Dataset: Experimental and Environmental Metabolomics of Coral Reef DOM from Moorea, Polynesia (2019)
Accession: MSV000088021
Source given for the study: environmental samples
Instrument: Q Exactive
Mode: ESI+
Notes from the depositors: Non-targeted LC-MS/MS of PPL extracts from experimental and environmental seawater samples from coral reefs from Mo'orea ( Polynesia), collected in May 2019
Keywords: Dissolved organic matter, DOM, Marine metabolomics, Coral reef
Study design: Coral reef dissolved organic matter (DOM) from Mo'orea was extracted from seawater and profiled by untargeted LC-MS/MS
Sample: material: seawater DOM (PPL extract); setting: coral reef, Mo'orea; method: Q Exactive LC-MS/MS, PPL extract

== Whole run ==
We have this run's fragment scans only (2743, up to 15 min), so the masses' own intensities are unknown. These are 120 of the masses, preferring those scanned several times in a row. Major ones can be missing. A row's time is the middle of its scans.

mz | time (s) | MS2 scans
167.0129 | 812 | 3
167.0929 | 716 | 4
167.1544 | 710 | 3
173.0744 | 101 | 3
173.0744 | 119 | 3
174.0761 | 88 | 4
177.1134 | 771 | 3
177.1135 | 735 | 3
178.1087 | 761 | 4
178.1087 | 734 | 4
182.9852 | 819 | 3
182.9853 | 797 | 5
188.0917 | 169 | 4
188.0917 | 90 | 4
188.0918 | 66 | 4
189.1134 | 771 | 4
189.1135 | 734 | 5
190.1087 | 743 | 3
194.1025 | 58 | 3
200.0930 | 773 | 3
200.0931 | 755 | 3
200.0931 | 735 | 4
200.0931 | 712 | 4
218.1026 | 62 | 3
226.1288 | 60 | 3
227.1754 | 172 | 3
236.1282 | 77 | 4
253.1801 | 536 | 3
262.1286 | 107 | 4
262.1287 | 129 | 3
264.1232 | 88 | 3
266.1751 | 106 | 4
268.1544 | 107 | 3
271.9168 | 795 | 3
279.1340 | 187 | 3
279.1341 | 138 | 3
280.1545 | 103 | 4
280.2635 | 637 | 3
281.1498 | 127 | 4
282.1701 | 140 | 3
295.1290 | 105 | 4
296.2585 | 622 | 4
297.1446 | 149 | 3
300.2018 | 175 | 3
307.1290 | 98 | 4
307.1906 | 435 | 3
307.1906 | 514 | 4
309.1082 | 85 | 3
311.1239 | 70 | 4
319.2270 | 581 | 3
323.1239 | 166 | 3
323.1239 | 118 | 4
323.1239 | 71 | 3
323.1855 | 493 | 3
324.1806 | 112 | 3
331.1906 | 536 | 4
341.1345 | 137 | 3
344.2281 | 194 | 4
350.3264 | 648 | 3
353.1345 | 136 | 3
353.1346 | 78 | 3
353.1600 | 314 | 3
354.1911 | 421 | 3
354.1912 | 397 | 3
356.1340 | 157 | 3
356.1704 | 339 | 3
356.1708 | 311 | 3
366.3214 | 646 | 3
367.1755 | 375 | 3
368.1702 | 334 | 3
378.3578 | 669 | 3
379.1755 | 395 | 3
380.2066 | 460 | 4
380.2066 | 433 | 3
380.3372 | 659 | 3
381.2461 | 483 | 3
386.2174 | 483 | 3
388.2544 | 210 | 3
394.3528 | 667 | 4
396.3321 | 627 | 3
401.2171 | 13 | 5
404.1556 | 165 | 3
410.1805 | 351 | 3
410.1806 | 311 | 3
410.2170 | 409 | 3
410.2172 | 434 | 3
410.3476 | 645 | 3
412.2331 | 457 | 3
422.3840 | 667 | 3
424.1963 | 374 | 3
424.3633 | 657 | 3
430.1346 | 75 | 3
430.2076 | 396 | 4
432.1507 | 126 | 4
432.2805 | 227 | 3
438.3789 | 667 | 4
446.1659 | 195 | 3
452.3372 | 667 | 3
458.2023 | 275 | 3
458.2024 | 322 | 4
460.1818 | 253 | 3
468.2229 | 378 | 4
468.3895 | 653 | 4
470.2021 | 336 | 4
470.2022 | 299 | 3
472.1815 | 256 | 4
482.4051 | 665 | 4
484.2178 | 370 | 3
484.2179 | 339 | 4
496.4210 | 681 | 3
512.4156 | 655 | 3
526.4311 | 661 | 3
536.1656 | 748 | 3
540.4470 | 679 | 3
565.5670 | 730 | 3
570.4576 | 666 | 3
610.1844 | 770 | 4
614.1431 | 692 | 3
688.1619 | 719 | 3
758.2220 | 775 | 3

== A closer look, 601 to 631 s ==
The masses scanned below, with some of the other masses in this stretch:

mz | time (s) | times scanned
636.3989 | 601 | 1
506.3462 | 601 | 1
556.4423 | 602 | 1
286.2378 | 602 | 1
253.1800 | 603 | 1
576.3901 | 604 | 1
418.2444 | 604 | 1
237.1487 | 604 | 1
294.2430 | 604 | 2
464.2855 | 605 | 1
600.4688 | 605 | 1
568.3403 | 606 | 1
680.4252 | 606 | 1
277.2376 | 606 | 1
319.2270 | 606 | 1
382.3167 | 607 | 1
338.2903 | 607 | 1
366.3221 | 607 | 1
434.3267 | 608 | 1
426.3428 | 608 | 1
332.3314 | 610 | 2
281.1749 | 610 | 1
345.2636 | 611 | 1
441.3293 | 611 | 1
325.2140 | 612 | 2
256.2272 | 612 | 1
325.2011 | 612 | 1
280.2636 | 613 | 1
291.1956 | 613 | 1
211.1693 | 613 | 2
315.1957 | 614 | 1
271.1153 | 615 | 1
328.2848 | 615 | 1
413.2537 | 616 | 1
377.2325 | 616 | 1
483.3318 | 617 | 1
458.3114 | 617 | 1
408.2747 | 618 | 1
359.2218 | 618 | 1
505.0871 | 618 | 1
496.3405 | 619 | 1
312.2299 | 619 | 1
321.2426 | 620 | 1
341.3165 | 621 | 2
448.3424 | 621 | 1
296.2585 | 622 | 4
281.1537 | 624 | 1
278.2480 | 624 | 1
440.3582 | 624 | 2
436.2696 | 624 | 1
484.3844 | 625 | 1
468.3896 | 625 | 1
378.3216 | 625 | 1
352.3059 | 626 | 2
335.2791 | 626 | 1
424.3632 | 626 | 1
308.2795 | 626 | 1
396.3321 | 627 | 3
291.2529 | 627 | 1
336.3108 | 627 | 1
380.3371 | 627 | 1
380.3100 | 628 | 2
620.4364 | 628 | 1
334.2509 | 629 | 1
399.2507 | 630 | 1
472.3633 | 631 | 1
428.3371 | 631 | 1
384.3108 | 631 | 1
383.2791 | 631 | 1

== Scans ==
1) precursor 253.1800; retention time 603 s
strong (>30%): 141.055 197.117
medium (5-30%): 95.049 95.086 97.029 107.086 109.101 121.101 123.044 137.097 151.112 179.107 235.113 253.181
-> C15H25O3+; most likely C15H24O3 as [M+H]+. No structure assigned.
Peaks:
  95.049 = C6H7O+
  95.086 = C7H11+
  97.029 = C5H5O2+
  107.086 = C8H11+
  109.101 = C8H13+
  121.101 = C9H13+
  123.044 = C7H7O2+
  137.097 = C9H13O+
  141.055 = C7H9O3+
  151.112 = C10H15O+
  179.107 = C11H15O2+ (C4H10O lost)
  197.117 = C11H17O3+ (C4H8 lost)
  253.181 = C15H25O3+ precursor

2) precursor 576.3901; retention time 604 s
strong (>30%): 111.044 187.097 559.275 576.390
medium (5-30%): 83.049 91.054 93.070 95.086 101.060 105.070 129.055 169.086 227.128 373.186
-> Low-mass fragments fit 169.086 C9H13O3+, 129.055 C6H9O3+, 111.044 C6H7O2+, 105.070 C8H9+, 101.060 C5H9O2+, 95.086 C7H11+, 93.070 C7H9+, 91.054 C7H7+, 83.049 C5H7O+. Formula: undetermined. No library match.

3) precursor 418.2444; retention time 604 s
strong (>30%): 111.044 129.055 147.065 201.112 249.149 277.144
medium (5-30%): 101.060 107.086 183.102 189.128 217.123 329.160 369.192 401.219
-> Composition C20H36NO8+; not identified further.
Peaks:
  101.060 = C5H9O2+
  107.086 = C8H11+
  111.044 = C6H7O2+
  129.055 = C6H9O3+
  147.065 = C6H11O4+
  183.102 = C10H15O3+
  189.128 = C13H17O+
  201.112 = C10H17O4+
  217.123 = C14H17O2+
  329.160 = C16H25O7+ (C4H11NO lost)
  369.192 = C19H29O7+

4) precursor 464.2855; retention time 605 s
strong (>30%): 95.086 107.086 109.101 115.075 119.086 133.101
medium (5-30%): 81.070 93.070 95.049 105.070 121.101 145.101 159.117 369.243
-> Tentative composition C22H42NO9+.
Peaks:
  81.070 = C6H9+
  93.070 = C7H9+
  95.049 = C6H7O+
  95.086 = C7H11+
  105.070 = C8H9+
  107.086 = C8H11+
  109.101 = C8H13+
  115.075 = C6H11O2+
  119.086 = C9H11+
  121.101 = C9H13+
  133.101 = C10H13+
  159.117 = C12H15+

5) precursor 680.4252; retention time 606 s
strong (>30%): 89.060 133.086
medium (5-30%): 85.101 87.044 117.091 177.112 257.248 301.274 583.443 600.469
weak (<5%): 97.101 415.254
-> Tentatively CCCCCCCCCCCCOCCOCCOCCOCCOCCOCCOCCOCCOCCOS(=O)(=O)O or a related isomer (C30H62O13S, [M+NH4]+). Likely class: Organic sulfuric acids and derivatives.
Peaks:
  85.101 = C6H13+
  87.044 = C4H7O2+
  89.060 = C4H9O2+
  97.101 = C7H13+
  117.091 = C6H13O2+
  133.086 = C6H13O3+
  177.112 = C8H17O4+
  257.248 = C16H33O2+
  301.274 = C18H37O3+
  415.254 = C18H39O10+
  583.443 = C30H63O10+ (H3NO3S lost)

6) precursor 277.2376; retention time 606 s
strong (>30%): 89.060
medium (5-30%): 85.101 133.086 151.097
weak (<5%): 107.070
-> Likely 2-[2-(2-nonoxyethoxy)ethoxy]ethanol, CCCCCCCCCOCCOCCOCCO (C15H32O4, [M+H]+). Likely class: Organooxygen compounds.
Candidates for C15H32O4 [M+H]+, with the chance of each:
  73% 2-[2-(2-nonoxyethoxy)ethoxy]ethanol, CCCCCCCCCOCCOCCOCCO
  3% 2-[2-[2-(2-methyloctoxy)ethoxy]ethoxy]ethanol, CCCCCCC(C)COCCOCCOCCO
  24% other
Peaks:
  85.101 = C6H13+ (*CCCCCC)
  107.070 = C4H11O3+ (*OCCOCCO)
  151.097 = C6H15O4+ (*OCCOCCOCCO)

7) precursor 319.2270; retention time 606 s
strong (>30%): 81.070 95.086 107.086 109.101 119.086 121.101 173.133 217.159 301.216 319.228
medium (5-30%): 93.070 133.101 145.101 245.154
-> Level 3: related to the [M+H-H2O]+ ion of 12,15-dihydroxy-7-methyl-8-oxabicyclo[11.3.0]hexadeca-2,10-dien-9-one, CC1CCCC=CC2CC(O)CC2C(O)C=CC(=O)O1, with +C4H8 (+56.0626 Da). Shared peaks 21, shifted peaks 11. That gives C20H31O3+. The formula is firmer than the structure.
Peaks:
  81.070 = C6H9+
  93.070 = C7H9+
  95.086 = C7H11+
  107.086 = C8H11+
  109.101 = C8H13+
  119.086 = C9H11+
  121.101 = C9H13+
  133.101 = C10H13+
  173.133 = C13H17+
  217.159 = C15H21O+
  245.154 = C16H21O2+ (C4H10O lost)
  301.216 = C20H29O2+ (H2O lost)
  319.228 = C20H31O3+ precursor

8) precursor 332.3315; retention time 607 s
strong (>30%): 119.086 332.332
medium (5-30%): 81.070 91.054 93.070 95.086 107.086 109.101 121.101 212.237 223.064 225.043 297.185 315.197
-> Tentatively Benzyl-dimethyl-tetradecylammonium, CCCCCCCCCCCCCC[N+](C)(C)Cc1ccccc1 or a related isomer (C23H42N, [M]+). Likely class: Benzene and substituted derivatives. This scan alone may not settle the call.
Peaks:
  81.070 = C6H9+
  91.054 = C7H7+
  93.070 = C7H9+
  95.086 = C7H11+
  107.086 = C8H11+
  109.101 = C8H13+
  119.086 = C9H11+
  121.101 = C9H13+
  212.237 = C14H30N+
  332.332 = C23H42N+ precursor

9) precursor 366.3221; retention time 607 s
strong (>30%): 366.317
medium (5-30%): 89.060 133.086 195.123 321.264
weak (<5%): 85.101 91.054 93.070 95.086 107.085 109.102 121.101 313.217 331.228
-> Losses from the precursor: C2H7N to 321.264. Low-mass fragments fit 133.086 C6H13O3+, 121.101 C9H13+, 109.102 C8H13+, 107.085 C8H11+, 95.086 C7H11+, 93.070 C7H9+, 91.054 C7H7+, 89.060 C4H9O2+, 85.101 C6H13+. Possible markers: 133.086 (polyethylene glycol unit), 89.060 (polyethylene glycol unit). Formula: undetermined. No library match.

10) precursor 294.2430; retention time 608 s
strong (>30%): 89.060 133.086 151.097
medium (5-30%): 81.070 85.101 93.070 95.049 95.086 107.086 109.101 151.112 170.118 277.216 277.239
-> Composition C18H32NO2+; not identified further.
Peaks:
  81.070 = C6H9+
  85.101 = C6H13+
  93.070 = C7H9+
  95.049 = C6H7O+
  95.086 = C7H11+
  107.086 = C8H11+
  109.101 = C8H13+
  151.112 = C10H15O+
  170.118 = C9H16NO2+
  277.216 = C18H29O2+ (NH3 lost)

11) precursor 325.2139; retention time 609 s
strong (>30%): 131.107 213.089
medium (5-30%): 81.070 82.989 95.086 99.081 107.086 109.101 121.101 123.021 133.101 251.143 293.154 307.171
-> Tentative composition C15H34O5P+.
Peaks:
  81.070 = C6H9+
  82.989 = H4O3P+
  95.086 = C7H11+
  99.081 = C6H11O+
  107.086 = C8H11+
  109.101 = C8H13+
  121.101 = C9H13+
  123.021 = C3H8O3P+
  131.107 = C7H15O2+
  133.101 = C10H13+
  213.089 = C7H18O5P+

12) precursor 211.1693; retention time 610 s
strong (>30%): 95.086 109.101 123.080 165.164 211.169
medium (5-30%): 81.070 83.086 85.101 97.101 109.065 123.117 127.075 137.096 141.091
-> C13H23O2+; most likely C13H22O2 as [M+H]+. No structure assigned.
Peaks:
  81.070 = C6H9+
  83.086 = C6H11+
  85.101 = C6H13+
  95.086 = C7H11+
  97.101 = C7H13+
  109.065 = C7H9O+
  109.101 = C8H13+
  123.080 = C8H11O+ (C5H12O lost)
  123.117 = C9H15+ (C4H8O2 lost)
  127.075 = C7H11O2+ (C6H12 lost)
  137.096 = C9H13O+ (C4H10O lost)
  141.091 = C8H13O2+ (C5H10 lost)
  165.164 = C12H21+ (CH2O2 lost)
  211.169 = C13H23O2+ precursor

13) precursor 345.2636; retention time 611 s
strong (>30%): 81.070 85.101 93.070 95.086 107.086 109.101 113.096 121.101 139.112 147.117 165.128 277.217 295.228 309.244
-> Tentatively the lipid FA 18:1;O3 methyl ester (C19H36O5, [M+H]+).
Peaks:
  81.070 = C6H9+
  85.101 = C6H13+
  93.070 = C7H9+
  95.086 = C7H11+
  107.086 = C8H11+
  109.101 = C8H13+
  113.096 = C7H13O+
  121.101 = C9H13+
  139.112 = C9H15O+
  147.117 = C11H15+
  165.128 = C11H17O+
  277.217 = C18H29O2+
  295.228 = C18H31O3+

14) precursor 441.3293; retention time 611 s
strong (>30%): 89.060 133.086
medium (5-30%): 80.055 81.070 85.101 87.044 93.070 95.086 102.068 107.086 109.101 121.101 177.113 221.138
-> Low-mass fragments fit 133.086 C6H13O3+, 121.101 C9H13+, 109.101 C8H13+, 107.086 C8H11+, 95.086 C7H11+, 93.070 C7H9+, 89.060 C4H9O2+, 87.044 C4H7O2+, 85.101 C6H13+, 81.070 C6H9+. Possible markers: 133.086 (polyethylene glycol unit), 89.060 (polyethylene glycol unit). Formula: undetermined. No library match.

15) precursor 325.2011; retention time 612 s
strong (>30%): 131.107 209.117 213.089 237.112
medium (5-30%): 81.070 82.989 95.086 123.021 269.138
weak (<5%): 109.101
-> C18H29O5+; most likely C18H28O5 as [M+H]+. No structure assigned.
Peaks:
  81.070 = C6H9+
  95.086 = C7H11+
  109.101 = C8H13+
  131.107 = C7H15O2+
  209.117 = C12H17O3+
  237.112 = C13H17O4+ (C5H12O lost)
  269.138 = C14H21O5+ (C4H8 lost)

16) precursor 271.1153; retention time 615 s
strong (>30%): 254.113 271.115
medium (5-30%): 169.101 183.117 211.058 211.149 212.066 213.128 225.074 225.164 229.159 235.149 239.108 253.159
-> Tentative composition C11H20NaO6+. This spectrum alone may not be enough to confirm it.
Peaks:
  211.058 = C8H12NaO5+ (C3H8O lost)
  225.074 = C9H14NaO5+ (C2H6O lost)
  271.115 = C11H20NaO6+ precursor

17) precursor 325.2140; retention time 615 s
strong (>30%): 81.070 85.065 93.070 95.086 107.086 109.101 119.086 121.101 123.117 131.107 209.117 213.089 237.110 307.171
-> Low-mass fragments fit 131.107 C7H15O2+, 123.117 C9H15+, 121.101 C9H13+, 119.086 C9H11+, 109.101 C8H13+, 107.086 C8H11+, 95.086 C7H11+, 93.070 C7H9+, 85.065 C5H9O+, 81.070 C6H9+. Formula candidates: C15H34O5P+, score 0.35. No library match.

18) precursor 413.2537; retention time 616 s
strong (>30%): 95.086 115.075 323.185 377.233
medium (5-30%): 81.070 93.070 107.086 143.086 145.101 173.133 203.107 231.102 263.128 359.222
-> C22H37O7+; most likely C22H36O7 as [M+H]+. No structure assigned.
Peaks:
  81.070 = C6H9+
  93.070 = C7H9+
  95.086 = C7H11+
  107.086 = C8H11+
  115.075 = C6H11O2+
  143.086 = C11H11+
  173.133 = C13H17+
  203.107 = C13H15O2+
  323.185 = C18H27O5+ (C4H10O2 lost)
  359.222 = C22H31O4+ (3 H2O lost)
  377.233 = C22H33O5+ (2 H2O lost)

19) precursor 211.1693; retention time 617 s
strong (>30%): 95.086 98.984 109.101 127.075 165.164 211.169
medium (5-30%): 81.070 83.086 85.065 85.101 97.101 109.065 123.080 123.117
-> C13H23O2+; most likely C13H22O2 as [M+H]+. No structure assigned.
Peaks:
  81.070 = C6H9+
  83.086 = C6H11+
  85.065 = C5H9O+
  85.101 = C6H13+
  95.086 = C7H11+
  97.101 = C7H13+
  109.065 = C7H9O+
  109.101 = C8H13+
  123.080 = C8H11O+ (C5H12O lost)
  123.117 = C9H15+ (C4H8O2 lost)
  127.075 = C7H11O2+ (C6H12 lost)
  165.164 = C12H21+ (CH2O2 lost)
  211.169 = C13H23O2+ precursor

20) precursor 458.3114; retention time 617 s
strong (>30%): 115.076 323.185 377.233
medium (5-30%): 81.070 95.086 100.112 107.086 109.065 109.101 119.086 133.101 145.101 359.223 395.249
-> C24H44NO7+; most likely C24H40O7 as [M+NH4]+. No structure assigned.
Peaks:
  81.070 = C6H9+
  95.086 = C7H11+
  107.086 = C8H11+
  109.065 = C7H9O+
  109.101 = C8H13+
  115.076 = C6H11O2+
  119.086 = C9H11+
  133.101 = C10H13+
  359.223 = C22H31O4+
  377.233 = C22H33O5+

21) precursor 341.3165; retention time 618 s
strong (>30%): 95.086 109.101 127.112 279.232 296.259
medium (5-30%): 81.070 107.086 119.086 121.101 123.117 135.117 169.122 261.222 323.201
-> Composition C20H41N2O2+; not identified further. Another ion of the same compound would help confirm this.
Peaks:
  81.070 = C6H9+
  95.086 = C7H11+
  107.086 = C8H11+
  109.101 = C8H13+
  119.086 = C9H11+
  121.101 = C9H13+
  123.117 = C9H15+
  127.112 = C8H15O+
  135.117 = C10H15+
  169.122 = C10H17O2+
  296.259 = C18H34NO2+ (C2H7N lost)

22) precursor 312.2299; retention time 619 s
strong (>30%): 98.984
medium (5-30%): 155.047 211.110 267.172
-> C14H35NO4P+; most likely C14H31O4P as [M+NH4]+. No structure assigned. Likely class: Organic phosphoric acids and derivatives.
Candidates for C14H31O4P [M+NH4]+, with the chance of each:
  11% dibutyl hexyl phosphate, CCCCCCOP(=O)(OCCCC)OCCCC
  4% butyl ethyl octyl phosphate, CCCCCCCCOP(=O)(OCC)OCCCC
  85% other
Peaks:
  98.984 = H4O4P+
  155.047 = C4H12O4P+
  211.110 = C8H20O4P+
  267.172 = C12H28O4P+ (C2H7N lost)

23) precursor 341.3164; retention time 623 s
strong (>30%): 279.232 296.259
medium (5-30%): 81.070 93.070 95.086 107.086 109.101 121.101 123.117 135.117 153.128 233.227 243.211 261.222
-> Tentative composition C20H41N2O2+. Another ion of the same compound would help confirm this.
Peaks:
  81.070 = C6H9+
  93.070 = C7H9+
  95.086 = C7H11+
  107.086 = C8H11+
  109.101 = C8H13+
  121.101 = C9H13+
  123.117 = C9H15+
  135.117 = C10H15+
  153.128 = C10H17O+
  233.227 = C17H29+
  296.259 = C18H34NO2+ (C2H7N lost)

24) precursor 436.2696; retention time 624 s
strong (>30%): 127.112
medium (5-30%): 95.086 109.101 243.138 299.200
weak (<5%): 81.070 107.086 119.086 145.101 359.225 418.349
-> Tentative composition C24H38NO6+.
Peaks:
  81.070 = C6H9+
  95.086 = C7H11+
  107.086 = C8H11+
  109.101 = C8H13+
  119.086 = C9H11+
  127.112 = C8H15O+
  243.138 = C16H19O2+
  299.200 = C20H27O2+

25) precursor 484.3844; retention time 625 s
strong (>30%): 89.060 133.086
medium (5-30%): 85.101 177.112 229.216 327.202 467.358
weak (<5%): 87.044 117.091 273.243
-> Tentatively CCCCCCCCCCOCCOCCOCCOCCOCCOCCOCCO or a related isomer (C24H50O8, [M+NH4]+). Likely class: Organooxygen compounds.
Peaks:
  85.101 = C6H13+
  87.044 = C4H7O2+
  89.060 = C4H9O2+
  117.091 = C6H13O2+
  133.086 = C6H13O3+
  177.112 = C8H17O4+
  229.216 = C14H29O2+
  327.202 = C14H31O8+
  467.358 = C24H51O8+ (NH3 lost)

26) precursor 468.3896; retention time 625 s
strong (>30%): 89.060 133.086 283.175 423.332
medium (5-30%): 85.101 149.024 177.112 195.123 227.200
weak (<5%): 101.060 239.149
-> C24H54NO7+; most likely C24H50O7 as [M+NH4]+. No structure assigned. Likely class: Organooxygen compounds.
Candidates for C24H50O7 [M+NH4]+, with the chance of each:
  38% Hexaethylene glycol monododecyl ether, CCCCCCCCCCCCOCCOCCOCCOCCOCCOCCO
  5% CCCCCCCCCCC(C)OCCOCCOCCOCCOCCOCCO (in silico)
  57% other
Peaks:
  85.101 = C6H13+
  101.060 = C5H9O2+
  195.123 = C8H19O5+
  227.200 = C14H27O2+
  239.149 = C10H23O6+
  283.175 = C12H27O7+
  423.332 = C22H47O7+ (C2H7N lost)

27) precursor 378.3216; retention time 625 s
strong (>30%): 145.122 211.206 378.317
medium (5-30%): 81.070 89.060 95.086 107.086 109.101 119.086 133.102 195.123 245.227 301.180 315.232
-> Formula candidates: C20H44NO5+, score 0.62. If C20H44NO5+: assigned ions: 245.227 C18H29+, 195.123 C8H19O5+, 145.122 C8H17O2+, 133.102 C10H13+, 119.086 C9H11+, 109.101 C8H13+, 107.086 C8H11+, 95.086 C7H11+, 81.070 C6H9+. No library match.

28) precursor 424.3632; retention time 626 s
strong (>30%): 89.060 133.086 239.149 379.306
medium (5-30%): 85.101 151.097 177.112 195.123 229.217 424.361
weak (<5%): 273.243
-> Tentatively Laureth-5, CCCCCCCCCCCCOCCOCCOCCOCCOCCO or a related isomer (C22H46O6, [M+NH4]+). Likely class: Organooxygen compounds.
Peaks:
  85.101 = C6H13+
  151.097 = C6H15O4+
  195.123 = C8H19O5+
  229.217 = C14H29O2+
  239.149 = C10H23O6+
  379.306 = C20H43O6+ (C2H7N lost)
  424.361 = C22H50NO6+ precursor

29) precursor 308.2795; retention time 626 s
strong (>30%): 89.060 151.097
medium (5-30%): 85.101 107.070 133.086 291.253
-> Tentatively 2-[2-(2-decoxyethoxy)ethoxy]ethanol, CCCCCCCCCCOCCOCCOCCO or a related isomer (C16H34O4, [M+NH4]+). Likely class: Organooxygen compounds.
Peaks:
  85.101 = C6H13+
  107.070 = C4H11O3+
  151.097 = C6H15O4+
  291.253 = C16H35O4+ (NH3 lost)

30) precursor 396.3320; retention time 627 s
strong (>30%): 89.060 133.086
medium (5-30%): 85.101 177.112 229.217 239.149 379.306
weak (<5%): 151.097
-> Tentatively 2-[2-[2-[2-(2-decoxyethoxy)ethoxy]ethoxy]ethoxy]ethanol, CCCCCCCCCCOCCOCCOCCOCCOCCO or a related isomer (C20H42O6, [M+NH4]+). Likely class: Organooxygen compounds.
Peaks:
  85.101 = C6H13+
  89.060 = C4H9O2+
  133.086 = C6H13O3+
  151.097 = C6H15O4+
  177.112 = C8H17O4+
  239.149 = C10H23O6+
  379.306 = C20H43O6+ (NH3 lost)

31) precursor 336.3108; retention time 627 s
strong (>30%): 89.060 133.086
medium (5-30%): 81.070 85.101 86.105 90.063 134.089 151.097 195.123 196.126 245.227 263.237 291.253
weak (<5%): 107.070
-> Likely Triethylene Glycol Monododecyl Ether, CCCCCCCCCCCCOCCOCCOCCO or a close isomer (C18H38O4, [M+NH4]+).
Candidates for C18H38O4 [M+NH4]+, with the chance of each:
  31% Triethylene Glycol Monododecyl Ether, CCCCCCCCCCCCOCCOCCOCCO
  69% other
Peaks:
  81.070 = C6H9+
  85.101 = C6H13+
  107.070 = C4H11O3+
  151.097 = C6H15O4+
  291.253 = C16H35O4+ (C2H7N lost)

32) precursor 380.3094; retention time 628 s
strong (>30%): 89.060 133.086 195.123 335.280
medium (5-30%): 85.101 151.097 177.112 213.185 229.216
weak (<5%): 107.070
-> Tentative composition C20H43O6+. The selected precursor is its M+1 isotope peak.

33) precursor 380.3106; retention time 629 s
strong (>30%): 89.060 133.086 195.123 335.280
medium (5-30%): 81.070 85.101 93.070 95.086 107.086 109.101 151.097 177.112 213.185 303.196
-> Low-mass fragments fit 151.097 C6H15O4+, 133.086 C6H13O3+, 109.101 C8H13+, 107.086 C8H11+, 95.086 C7H11+, 93.070 C7H9+, 89.060 C4H9O2+, 85.101 C6H13+, 81.070 C6H9+. Possible markers: 133.086 (polyethylene glycol unit), 89.060 (polyethylene glycol unit). Formula: undetermined. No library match.

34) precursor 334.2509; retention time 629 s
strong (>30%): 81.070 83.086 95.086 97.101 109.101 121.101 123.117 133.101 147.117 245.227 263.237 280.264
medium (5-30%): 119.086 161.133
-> Low-mass fragments fit 161.133 C12H17+, 147.117 C11H15+, 133.101 C10H13+, 123.117 C9H15+, 121.101 C9H13+, 119.086 C9H11+, 109.101 C8H13+, 97.101 C7H13+, 95.086 C7H11+, 83.086 C6H11+, 81.070 C6H9+. Formula candidates: C17H37NO3P+, score 0.16. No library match.

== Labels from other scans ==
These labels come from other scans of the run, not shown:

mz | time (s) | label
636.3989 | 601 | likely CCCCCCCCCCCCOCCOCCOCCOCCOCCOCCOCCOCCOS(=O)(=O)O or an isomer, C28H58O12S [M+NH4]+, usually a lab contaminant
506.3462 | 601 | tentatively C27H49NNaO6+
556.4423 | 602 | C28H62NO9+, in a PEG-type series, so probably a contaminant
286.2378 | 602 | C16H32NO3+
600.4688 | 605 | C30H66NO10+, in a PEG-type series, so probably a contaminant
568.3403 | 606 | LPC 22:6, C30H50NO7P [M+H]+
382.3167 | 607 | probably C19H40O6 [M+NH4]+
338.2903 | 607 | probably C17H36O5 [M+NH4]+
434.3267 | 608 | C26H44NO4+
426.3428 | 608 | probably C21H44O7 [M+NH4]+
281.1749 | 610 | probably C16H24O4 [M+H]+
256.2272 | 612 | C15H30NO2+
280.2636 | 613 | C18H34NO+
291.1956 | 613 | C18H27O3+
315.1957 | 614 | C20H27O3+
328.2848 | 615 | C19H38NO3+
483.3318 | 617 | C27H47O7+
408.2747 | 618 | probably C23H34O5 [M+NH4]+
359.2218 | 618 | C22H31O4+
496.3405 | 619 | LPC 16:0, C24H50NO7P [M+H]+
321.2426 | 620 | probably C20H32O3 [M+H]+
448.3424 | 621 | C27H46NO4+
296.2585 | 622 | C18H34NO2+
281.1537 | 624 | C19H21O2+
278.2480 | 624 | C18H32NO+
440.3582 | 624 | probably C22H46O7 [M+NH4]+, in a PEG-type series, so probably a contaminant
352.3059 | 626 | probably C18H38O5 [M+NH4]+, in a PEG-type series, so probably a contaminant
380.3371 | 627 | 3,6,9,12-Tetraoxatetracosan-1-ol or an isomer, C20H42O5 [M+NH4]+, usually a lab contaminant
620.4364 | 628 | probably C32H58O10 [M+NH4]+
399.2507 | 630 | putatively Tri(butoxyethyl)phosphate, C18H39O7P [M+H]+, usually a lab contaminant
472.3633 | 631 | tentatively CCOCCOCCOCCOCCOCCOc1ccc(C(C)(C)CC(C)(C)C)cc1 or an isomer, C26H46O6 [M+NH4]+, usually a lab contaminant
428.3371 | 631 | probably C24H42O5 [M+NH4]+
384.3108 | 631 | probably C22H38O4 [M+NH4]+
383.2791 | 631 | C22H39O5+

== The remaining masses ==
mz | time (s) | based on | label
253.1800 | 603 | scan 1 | probably C15H24O3 [M+H]+
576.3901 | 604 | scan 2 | unlabelled
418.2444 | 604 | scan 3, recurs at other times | C20H36NO8+ (perhaps background, or a peak's tail)
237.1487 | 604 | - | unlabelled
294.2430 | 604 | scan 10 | C18H32NO2+
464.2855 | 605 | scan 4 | tentatively C22H42NO9+
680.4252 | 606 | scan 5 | tentatively CCCCCCCCCCCCOCCOCCOCCOCCOCCOCCOCCOCCOCCOS(=O)(=O)O or an isomer, C30H62O13S [M+NH4]+, usually a lab contaminant
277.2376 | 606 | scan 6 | likely 2-[2-(2-nonoxyethoxy)ethoxy]ethanol, C15H32O4 [M+H]+, usually a lab contaminant
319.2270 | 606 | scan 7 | C20H31O3+
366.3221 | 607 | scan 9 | unlabelled
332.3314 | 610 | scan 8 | tentatively Benzyl-dimethyl-tetradecylammonium or an isomer, C23H42N [M]+, usually a lab contaminant
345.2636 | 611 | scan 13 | tentatively FA 18:1;O3 methyl ester, C19H36O5 [M+H]+
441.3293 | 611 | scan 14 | unlabelled
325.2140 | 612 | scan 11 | tentatively C15H34O5P+
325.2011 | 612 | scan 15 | probably C18H28O5 [M+H]+
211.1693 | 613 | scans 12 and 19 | probably C13H22O2 [M+H]+
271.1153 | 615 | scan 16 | tentatively C11H20NaO6+
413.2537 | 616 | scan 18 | probably C22H36O7 [M+H]+
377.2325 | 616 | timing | probably [M+H-2H2O]+ of the molecule that gives 413.2537 (C22H36O7)
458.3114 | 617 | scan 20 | probably C24H40O7 [M+NH4]+
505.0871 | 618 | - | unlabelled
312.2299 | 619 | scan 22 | probably C14H31O4P [M+NH4]+
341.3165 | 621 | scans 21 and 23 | probably C20H41N2O2+
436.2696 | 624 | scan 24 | tentatively C24H38NO6+
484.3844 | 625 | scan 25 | tentatively CCCCCCCCCCOCCOCCOCCOCCOCCOCCOCCO or an isomer, C24H50O8 [M+NH4]+, usually a lab contaminant
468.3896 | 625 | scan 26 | probably C24H50O7 [M+NH4]+, in a PEG-type series, so probably a contaminant
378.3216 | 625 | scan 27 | unlabelled
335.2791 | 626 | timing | probably [M+H]+ of the molecule that gives 352.3059 (C18H38O5), in a PEG-type series, so probably a contaminant
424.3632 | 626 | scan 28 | tentatively Laureth-5 or an isomer, C22H46O6 [M+NH4]+, usually a lab contaminant
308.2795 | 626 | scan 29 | tentatively 2-[2-(2-decoxyethoxy)ethoxy]ethanol or an isomer, C16H34O4 [M+NH4]+, usually a lab contaminant
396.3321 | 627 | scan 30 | tentatively 2-[2-[2-[2-(2-decoxyethoxy)ethoxy]ethoxy]ethoxy]ethanol or an isomer, C20H42O6 [M+NH4]+, usually a lab contaminant
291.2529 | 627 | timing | probably [M+H]+ of the molecule that gives 308.2795 (tentatively 2-[2-(2-decoxyethoxy)ethoxy]ethanol or an isomer), usually a lab contaminant
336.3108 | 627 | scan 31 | likely Triethylene Glycol Monododecyl Ether or an isomer, C18H38O4 [M+NH4]+, usually a lab contaminant
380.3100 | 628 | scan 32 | perhaps an isotope peak of C20H43O6+
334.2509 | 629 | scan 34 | unlabelled

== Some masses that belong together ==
- At 616 s, 2 masses probably come from one molecule, C22H36O7: 413.2537 [M+H]+ and 377.2325 [M+H-2H2O]+.
- At 626 s, 2 masses probably come from one molecule, C18H38O5, in a PEG-type series, so probably a contaminant: 352.3059 [M+NH4]+ and 335.2791 [M+H]+.
- At 626 s, 2 masses probably come from one molecule, tentatively 2-[2-(2-decoxyethoxy)ethoxy]ethanol or an isomer (C16H34O4), usually a lab contaminant: 308.2795 [M+NH4]+ and 291.2529 [M+H]+.